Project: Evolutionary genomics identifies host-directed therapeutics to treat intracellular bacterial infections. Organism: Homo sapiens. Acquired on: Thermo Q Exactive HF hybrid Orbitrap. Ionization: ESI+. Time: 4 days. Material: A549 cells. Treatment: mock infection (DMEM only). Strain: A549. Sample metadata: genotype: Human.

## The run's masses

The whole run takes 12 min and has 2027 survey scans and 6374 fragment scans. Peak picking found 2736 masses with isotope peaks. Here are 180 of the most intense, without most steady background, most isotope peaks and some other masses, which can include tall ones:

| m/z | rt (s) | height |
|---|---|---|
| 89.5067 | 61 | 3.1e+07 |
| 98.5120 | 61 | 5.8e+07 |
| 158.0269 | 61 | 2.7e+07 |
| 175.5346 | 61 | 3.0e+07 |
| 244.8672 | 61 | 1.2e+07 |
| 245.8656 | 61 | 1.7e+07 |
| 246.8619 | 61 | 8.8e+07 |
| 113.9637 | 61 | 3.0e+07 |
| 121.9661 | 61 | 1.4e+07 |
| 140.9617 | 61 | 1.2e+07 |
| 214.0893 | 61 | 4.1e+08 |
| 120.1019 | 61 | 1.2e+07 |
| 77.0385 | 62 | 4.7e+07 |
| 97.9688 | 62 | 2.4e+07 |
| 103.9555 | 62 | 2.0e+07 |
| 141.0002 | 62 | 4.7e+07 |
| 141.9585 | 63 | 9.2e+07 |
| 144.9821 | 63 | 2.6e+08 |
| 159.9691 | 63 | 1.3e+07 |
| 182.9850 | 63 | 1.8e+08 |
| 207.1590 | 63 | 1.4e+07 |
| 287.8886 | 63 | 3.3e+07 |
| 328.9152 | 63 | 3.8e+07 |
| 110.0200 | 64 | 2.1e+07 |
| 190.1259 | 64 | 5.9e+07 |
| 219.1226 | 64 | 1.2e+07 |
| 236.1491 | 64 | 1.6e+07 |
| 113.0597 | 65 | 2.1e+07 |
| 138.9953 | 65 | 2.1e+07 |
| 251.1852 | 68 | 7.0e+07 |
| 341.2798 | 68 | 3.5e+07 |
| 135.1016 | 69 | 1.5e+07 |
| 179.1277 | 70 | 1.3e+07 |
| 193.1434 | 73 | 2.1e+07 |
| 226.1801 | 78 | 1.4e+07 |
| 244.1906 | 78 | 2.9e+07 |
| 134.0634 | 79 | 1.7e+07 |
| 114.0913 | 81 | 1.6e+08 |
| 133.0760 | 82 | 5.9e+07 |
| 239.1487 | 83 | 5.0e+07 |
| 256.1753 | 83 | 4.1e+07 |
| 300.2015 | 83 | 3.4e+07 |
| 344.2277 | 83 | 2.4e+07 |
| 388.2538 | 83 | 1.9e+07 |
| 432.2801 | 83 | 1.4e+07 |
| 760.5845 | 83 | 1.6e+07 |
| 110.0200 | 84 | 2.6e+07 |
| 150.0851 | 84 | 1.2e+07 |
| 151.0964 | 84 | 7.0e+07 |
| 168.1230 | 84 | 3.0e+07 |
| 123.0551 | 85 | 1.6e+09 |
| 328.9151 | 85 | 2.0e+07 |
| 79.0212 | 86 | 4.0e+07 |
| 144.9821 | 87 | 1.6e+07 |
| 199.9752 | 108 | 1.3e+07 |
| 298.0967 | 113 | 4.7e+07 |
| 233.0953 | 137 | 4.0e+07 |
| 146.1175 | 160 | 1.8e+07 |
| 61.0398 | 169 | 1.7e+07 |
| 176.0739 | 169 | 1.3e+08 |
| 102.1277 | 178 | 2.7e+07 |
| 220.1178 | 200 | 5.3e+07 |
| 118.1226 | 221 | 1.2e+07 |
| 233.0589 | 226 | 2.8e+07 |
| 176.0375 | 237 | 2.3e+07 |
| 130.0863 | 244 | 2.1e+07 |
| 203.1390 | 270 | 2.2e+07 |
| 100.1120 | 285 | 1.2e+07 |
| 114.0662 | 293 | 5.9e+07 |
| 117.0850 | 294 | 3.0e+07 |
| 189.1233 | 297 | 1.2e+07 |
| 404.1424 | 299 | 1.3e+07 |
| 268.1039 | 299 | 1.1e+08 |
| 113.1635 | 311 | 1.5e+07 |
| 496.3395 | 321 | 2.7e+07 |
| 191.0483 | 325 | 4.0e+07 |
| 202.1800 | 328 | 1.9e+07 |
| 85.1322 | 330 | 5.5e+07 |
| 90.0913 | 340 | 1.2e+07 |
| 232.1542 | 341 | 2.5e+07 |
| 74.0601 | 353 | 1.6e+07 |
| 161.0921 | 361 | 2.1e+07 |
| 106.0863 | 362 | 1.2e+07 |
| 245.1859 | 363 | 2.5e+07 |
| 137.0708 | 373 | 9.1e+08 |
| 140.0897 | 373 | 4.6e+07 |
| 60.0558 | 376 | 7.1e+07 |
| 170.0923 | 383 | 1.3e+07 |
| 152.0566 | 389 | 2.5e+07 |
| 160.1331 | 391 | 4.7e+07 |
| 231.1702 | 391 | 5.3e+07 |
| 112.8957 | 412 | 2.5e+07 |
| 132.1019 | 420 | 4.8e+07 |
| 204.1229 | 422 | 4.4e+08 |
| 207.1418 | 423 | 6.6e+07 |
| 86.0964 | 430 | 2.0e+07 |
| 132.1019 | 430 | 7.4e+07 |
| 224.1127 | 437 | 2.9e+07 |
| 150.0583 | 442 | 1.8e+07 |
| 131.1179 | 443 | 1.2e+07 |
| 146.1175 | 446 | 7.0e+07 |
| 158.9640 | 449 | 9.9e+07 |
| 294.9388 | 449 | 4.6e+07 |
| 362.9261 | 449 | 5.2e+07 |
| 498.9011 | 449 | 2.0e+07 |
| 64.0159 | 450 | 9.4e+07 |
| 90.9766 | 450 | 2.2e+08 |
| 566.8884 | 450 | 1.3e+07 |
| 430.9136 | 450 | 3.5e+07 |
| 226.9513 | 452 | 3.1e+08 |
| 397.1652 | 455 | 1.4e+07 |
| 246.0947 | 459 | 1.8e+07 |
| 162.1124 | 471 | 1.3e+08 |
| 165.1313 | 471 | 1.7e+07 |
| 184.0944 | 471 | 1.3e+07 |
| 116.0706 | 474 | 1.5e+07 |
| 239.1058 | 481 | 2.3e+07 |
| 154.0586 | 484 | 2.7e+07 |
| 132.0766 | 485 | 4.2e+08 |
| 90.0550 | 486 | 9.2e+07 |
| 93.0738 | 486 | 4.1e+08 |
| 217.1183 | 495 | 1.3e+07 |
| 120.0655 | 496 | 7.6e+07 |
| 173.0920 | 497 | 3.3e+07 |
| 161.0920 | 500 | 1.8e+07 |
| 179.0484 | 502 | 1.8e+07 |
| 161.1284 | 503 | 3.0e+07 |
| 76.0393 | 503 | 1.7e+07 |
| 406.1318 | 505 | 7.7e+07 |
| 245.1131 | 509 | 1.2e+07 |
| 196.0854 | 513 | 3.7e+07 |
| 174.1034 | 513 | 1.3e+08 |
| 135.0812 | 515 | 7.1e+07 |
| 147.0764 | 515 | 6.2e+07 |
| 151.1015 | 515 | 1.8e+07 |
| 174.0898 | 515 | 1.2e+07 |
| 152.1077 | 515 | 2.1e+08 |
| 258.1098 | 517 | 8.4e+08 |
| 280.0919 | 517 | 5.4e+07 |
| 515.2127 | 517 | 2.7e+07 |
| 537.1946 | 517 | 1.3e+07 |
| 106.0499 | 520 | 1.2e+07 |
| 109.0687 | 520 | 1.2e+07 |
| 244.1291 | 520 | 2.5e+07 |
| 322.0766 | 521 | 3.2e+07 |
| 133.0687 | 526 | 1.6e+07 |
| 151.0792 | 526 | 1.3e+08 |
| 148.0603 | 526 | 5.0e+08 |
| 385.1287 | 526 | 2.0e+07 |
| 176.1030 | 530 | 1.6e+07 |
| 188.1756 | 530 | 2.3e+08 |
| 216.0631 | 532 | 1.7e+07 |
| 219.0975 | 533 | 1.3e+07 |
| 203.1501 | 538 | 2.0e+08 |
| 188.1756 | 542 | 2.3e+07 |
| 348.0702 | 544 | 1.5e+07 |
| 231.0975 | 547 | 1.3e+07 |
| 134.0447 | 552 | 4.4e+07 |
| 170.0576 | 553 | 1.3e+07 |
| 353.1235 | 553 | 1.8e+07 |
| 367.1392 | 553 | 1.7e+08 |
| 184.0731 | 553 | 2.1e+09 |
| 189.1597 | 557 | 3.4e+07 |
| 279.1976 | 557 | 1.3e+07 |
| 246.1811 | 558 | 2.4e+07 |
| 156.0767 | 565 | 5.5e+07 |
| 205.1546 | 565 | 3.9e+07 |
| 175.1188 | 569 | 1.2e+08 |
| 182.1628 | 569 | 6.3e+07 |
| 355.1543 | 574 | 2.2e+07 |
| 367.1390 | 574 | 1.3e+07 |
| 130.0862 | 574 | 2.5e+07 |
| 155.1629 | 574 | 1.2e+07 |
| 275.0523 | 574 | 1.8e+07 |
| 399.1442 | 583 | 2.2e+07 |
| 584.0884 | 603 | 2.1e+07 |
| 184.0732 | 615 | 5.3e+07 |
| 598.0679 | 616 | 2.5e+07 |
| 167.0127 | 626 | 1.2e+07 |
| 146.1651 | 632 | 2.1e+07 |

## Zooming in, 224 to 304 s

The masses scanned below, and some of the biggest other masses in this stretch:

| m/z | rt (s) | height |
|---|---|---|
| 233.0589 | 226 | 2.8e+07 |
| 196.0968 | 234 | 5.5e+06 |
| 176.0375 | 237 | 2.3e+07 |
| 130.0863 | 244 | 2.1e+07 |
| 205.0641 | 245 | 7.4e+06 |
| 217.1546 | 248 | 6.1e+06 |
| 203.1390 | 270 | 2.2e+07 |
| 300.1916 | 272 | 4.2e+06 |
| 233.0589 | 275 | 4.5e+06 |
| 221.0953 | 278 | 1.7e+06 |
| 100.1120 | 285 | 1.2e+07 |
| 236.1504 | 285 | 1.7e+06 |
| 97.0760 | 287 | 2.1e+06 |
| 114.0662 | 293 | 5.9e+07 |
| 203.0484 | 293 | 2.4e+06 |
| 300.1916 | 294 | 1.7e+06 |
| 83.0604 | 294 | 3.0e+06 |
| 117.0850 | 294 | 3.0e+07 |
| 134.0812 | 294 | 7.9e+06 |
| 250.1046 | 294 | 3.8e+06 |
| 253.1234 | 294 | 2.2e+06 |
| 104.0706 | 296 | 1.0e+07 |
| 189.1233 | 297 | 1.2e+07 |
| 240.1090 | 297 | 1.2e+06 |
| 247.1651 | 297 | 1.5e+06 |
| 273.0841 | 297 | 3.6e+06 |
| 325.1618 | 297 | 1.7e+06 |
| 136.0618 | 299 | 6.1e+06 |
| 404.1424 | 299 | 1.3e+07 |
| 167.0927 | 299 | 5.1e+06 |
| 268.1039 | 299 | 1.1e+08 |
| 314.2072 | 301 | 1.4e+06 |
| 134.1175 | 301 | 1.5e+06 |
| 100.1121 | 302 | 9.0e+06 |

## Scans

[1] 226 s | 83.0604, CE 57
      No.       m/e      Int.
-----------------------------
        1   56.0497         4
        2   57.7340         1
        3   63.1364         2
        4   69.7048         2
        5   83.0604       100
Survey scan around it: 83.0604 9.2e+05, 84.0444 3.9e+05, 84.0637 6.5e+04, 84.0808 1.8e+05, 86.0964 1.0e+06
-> Composition C4H7N2+; not identified further. This scan alone may not settle the call.

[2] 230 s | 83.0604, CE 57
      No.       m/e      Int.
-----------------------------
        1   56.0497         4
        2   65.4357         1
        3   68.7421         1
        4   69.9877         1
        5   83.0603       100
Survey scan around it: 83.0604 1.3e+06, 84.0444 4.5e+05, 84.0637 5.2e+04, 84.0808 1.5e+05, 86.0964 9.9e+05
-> Composition C4H7N2+; not identified further. This scan alone may not settle the call.

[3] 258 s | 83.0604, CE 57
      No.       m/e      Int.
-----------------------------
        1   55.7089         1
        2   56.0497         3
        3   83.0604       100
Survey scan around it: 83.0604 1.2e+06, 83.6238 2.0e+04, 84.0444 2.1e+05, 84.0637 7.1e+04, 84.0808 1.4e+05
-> Likely formula C4H6N2 ([M+H]+, ion C4H7N2+). This scan alone may not settle the call.
Chance of each structure for C4H6N2 [M+H]+: Fomepizole, Cc1cn[nH]c1 0.47; 4-methylimidazole, Cc1cnc[nH]1 0.05; N-methylpyrazole, Cn1cccn1 0.03; not listed 0.45
Peak assignments: 56.0497: C3H6N+ loss of HCN; 83.0604: C4H7N2+ (precursor)

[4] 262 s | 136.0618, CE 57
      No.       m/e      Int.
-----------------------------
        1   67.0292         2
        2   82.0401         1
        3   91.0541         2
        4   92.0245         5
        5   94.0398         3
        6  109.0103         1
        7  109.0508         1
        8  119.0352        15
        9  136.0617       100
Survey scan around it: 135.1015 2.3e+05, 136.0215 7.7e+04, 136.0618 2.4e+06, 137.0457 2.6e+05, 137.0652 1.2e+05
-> Composition C5H6N5+; not identified further.
Peak assignments: 67.0292: C3H3N2+ loss of C2H3N3; 92.0245: C4H2N3+ loss of CH4N2; 94.0398: C4H4N3+ loss of CH2N2; 109.0508: C4H5N4+ loss of HCN; 119.0352: C5H3N4+ loss of NH3; 136.0617: C5H6N5+ (precursor)

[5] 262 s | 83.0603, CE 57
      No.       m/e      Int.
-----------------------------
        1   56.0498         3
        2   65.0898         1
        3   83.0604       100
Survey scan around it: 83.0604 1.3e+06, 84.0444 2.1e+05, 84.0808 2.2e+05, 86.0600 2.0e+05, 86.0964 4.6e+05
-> Likely formula C4H6N2 ([M+H]+, ion C4H7N2+). This scan alone may not settle the call.
Chance of each structure for C4H6N2 [M+H]+: Fomepizole, Cc1cn[nH]c1 0.47; 4-methylimidazole, Cc1cnc[nH]1 0.05; N-methylpyrazole, Cn1cccn1 0.03; not listed 0.45
Peak assignments: 56.0498: C3H6N+ loss of HCN; 83.0604: C4H7N2+ (precursor)

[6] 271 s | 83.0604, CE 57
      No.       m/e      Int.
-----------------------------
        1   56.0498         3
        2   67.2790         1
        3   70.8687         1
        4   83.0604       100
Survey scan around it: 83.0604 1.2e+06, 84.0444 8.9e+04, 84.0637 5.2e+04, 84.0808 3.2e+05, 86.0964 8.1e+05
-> Likely formula C4H6N2 ([M+H]+, ion C4H7N2+). This scan alone may not settle the call.
Chance of each structure for C4H6N2 [M+H]+: Fomepizole, Cc1cn[nH]c1 0.19; 1-Methylimidazole, Cn1ccnc1 0.05; not listed 0.76
Peak assignments: 56.0498: C3H6N+ loss of HCN; 83.0604: C4H7N2+ (precursor)

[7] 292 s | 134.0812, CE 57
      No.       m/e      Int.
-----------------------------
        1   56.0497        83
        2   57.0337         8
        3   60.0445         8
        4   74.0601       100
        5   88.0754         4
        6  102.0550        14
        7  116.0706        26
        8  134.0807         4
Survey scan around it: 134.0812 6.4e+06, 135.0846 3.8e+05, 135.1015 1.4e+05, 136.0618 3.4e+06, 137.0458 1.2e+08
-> Likely formula C5H11NO3 ([M+H]+, ion C5H12NO3+). Class: Carboxylic acids and derivatives.
Chance of each structure for C5H11NO3 [M+H]+: methyl (2S)-2-amino-4-hydroxybutanoate, COC(=O)C(N)CCO (in silico) 0.13; methyl (2S,3S)-2-amino-3-hydroxybutanoate, COC(=O)C(N)C(C)O 0.05; not listed 0.82
Peak assignments: 56.0497: C3H6N+ loss of C2H6O3; 57.0337: C3H5O+ loss of C2H7NO2; 60.0445: C2H6NO+ loss of C3H6O2; 74.0601: C3H8NO+ loss of C2H4O2; 102.0550: C4H8NO2+ loss of CH4O; 116.0706: C5H10NO2+ loss of H2O; 134.0807: C5H12NO3+ (precursor)

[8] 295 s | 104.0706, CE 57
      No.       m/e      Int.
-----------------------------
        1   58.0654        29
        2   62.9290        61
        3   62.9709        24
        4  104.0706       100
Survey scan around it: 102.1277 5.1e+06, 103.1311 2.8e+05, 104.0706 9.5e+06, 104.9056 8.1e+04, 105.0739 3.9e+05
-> Composition C4H10NO2+; not identified further.

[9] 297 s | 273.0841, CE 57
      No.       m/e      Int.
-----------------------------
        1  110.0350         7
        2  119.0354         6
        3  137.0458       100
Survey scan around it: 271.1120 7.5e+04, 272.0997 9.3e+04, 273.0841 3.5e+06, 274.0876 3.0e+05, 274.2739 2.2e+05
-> Composition C10H9N8O2+; not identified further.
Peak assignments: 110.0350: C4H4N3O+; 119.0354: C5H3N4+; 137.0458: C5H5N4O+

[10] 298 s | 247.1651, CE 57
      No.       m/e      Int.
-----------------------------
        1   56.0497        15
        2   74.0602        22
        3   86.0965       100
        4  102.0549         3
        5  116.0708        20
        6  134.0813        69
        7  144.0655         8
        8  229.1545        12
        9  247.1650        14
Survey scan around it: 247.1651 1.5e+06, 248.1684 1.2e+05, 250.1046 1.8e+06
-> Likely formula C11H22N2O4 ([M+H]+, ion C11H23N2O4+).
Chance of each structure for C11H22N2O4 [M+H]+: CCC(C)C(N)C(=O)NC(C(=O)OC)C(C)O (in silico) 0.10; not listed 0.90
Peak assignments: 56.0497: C3H6N+; 74.0602: C3H8NO+; 86.0965: C5H12N+; 116.0708: C5H10NO2+; 134.0813: C5H12NO3+; 144.0655: C6H10NO3+; 229.1545: C11H21N2O3+ loss of H2O; 247.1650: C11H23N2O4+ (precursor)

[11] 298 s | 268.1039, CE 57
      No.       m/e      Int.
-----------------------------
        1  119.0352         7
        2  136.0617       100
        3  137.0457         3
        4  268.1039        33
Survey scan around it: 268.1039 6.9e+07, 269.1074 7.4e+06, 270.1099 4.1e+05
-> Composition C10H14N5O4+; not identified further.
Peak assignments: 119.0352: C5H3N4+; 136.0617: C5H6N5+; 268.1039: C10H14N5O4+ (precursor)

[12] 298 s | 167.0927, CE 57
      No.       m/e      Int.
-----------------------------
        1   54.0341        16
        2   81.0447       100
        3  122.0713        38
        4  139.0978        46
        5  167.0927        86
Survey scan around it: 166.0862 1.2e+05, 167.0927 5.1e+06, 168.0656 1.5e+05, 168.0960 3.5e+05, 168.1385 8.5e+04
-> Composition C7H11N4O+; not identified further. Class: Diazines.
Peak assignments: 54.0341: C3H4N+; 81.0447: C4H5N2+ loss of C3H6N2O; 122.0713: C6H8N3+ loss of CH3NO; 139.0978: C6H11N4+ loss of CO; 167.0927: C7H11N4O+ (precursor)

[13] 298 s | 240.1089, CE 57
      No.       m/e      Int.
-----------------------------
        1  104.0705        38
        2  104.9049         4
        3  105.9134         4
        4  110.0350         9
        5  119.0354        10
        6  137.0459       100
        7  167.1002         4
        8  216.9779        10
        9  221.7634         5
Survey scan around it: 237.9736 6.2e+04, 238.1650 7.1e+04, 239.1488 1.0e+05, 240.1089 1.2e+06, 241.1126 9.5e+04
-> Likely formula C9H13N5O3 ([M+H]+, ion C9H14N5O3+).
Peak assignments: 104.0705: C4H10NO2+; 110.0350: C4H4N3O+; 119.0354: C5H3N4+; 137.0459: C5H5N4O+

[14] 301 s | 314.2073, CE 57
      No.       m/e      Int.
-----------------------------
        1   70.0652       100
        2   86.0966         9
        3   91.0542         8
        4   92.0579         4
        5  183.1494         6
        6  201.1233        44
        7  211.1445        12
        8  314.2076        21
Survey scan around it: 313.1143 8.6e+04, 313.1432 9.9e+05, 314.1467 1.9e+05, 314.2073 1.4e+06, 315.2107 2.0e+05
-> Likely formula C15H27N3O4 ([M+H]+, ion C15H28N3O4+).
Peak assignments: 70.0652: C4H8N+; 86.0966: C5H12N+; 91.0542: C7H7+; 183.1494: C10H19N2O+; 201.1233: C9H17N2O3+; 211.1445: C11H19N2O2+; 314.2076: C15H28N3O4+ (precursor)

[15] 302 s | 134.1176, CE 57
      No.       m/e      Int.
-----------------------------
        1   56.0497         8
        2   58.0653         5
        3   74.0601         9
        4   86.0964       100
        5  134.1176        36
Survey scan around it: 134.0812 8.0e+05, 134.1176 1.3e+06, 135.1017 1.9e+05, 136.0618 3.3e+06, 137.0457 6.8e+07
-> Composition C6H16NO2+; not identified further.
Peak assignments: 56.0497: C3H6N+; 58.0653: C3H8N+ loss of C3H8O2; 74.0601: C3H8NO+ loss of C3H8O; 86.0964: C5H12N+ loss of CH4O2; 134.1176: C6H16NO2+ (precursor)

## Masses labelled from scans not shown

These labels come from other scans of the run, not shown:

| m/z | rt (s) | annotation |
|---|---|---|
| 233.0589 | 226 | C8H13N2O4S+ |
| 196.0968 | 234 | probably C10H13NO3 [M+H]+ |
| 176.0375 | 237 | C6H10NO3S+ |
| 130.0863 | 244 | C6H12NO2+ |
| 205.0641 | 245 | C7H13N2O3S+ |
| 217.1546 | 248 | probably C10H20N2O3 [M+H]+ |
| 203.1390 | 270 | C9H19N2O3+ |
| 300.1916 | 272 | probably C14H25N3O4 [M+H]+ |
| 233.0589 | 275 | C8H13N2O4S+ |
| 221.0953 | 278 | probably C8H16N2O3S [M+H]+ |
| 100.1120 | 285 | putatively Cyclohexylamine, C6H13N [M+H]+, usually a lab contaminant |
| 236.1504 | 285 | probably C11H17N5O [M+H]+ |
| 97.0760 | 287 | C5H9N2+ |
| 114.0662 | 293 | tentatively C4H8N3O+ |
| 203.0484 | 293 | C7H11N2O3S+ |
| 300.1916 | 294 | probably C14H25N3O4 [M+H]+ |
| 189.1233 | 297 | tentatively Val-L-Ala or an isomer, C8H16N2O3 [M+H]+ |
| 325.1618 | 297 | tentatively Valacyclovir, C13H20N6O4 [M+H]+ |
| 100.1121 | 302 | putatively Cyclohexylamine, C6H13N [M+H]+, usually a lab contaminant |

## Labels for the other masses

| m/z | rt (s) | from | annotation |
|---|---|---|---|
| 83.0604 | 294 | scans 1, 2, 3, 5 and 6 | probably C4H6N2 [M+H]+ |
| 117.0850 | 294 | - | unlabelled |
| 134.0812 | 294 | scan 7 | probably C5H11NO3 [M+H]+ |
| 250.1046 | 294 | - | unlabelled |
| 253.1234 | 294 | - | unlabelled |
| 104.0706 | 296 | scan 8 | probably C4H10NO2+ |
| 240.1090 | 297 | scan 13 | probably C9H13N5O3 [M+H]+ |
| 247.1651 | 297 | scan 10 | probably C11H22N2O4 [M+H]+ |
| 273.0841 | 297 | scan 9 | C10H9N8O2+ |
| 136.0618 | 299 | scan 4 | C5H6N5+ |
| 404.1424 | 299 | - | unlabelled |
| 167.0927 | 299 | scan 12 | C7H11N4O+ |
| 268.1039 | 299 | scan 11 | C10H14N5O4+ |
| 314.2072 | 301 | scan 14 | probably C15H27N3O4 [M+H]+ |
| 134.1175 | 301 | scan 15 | C6H16NO2+ |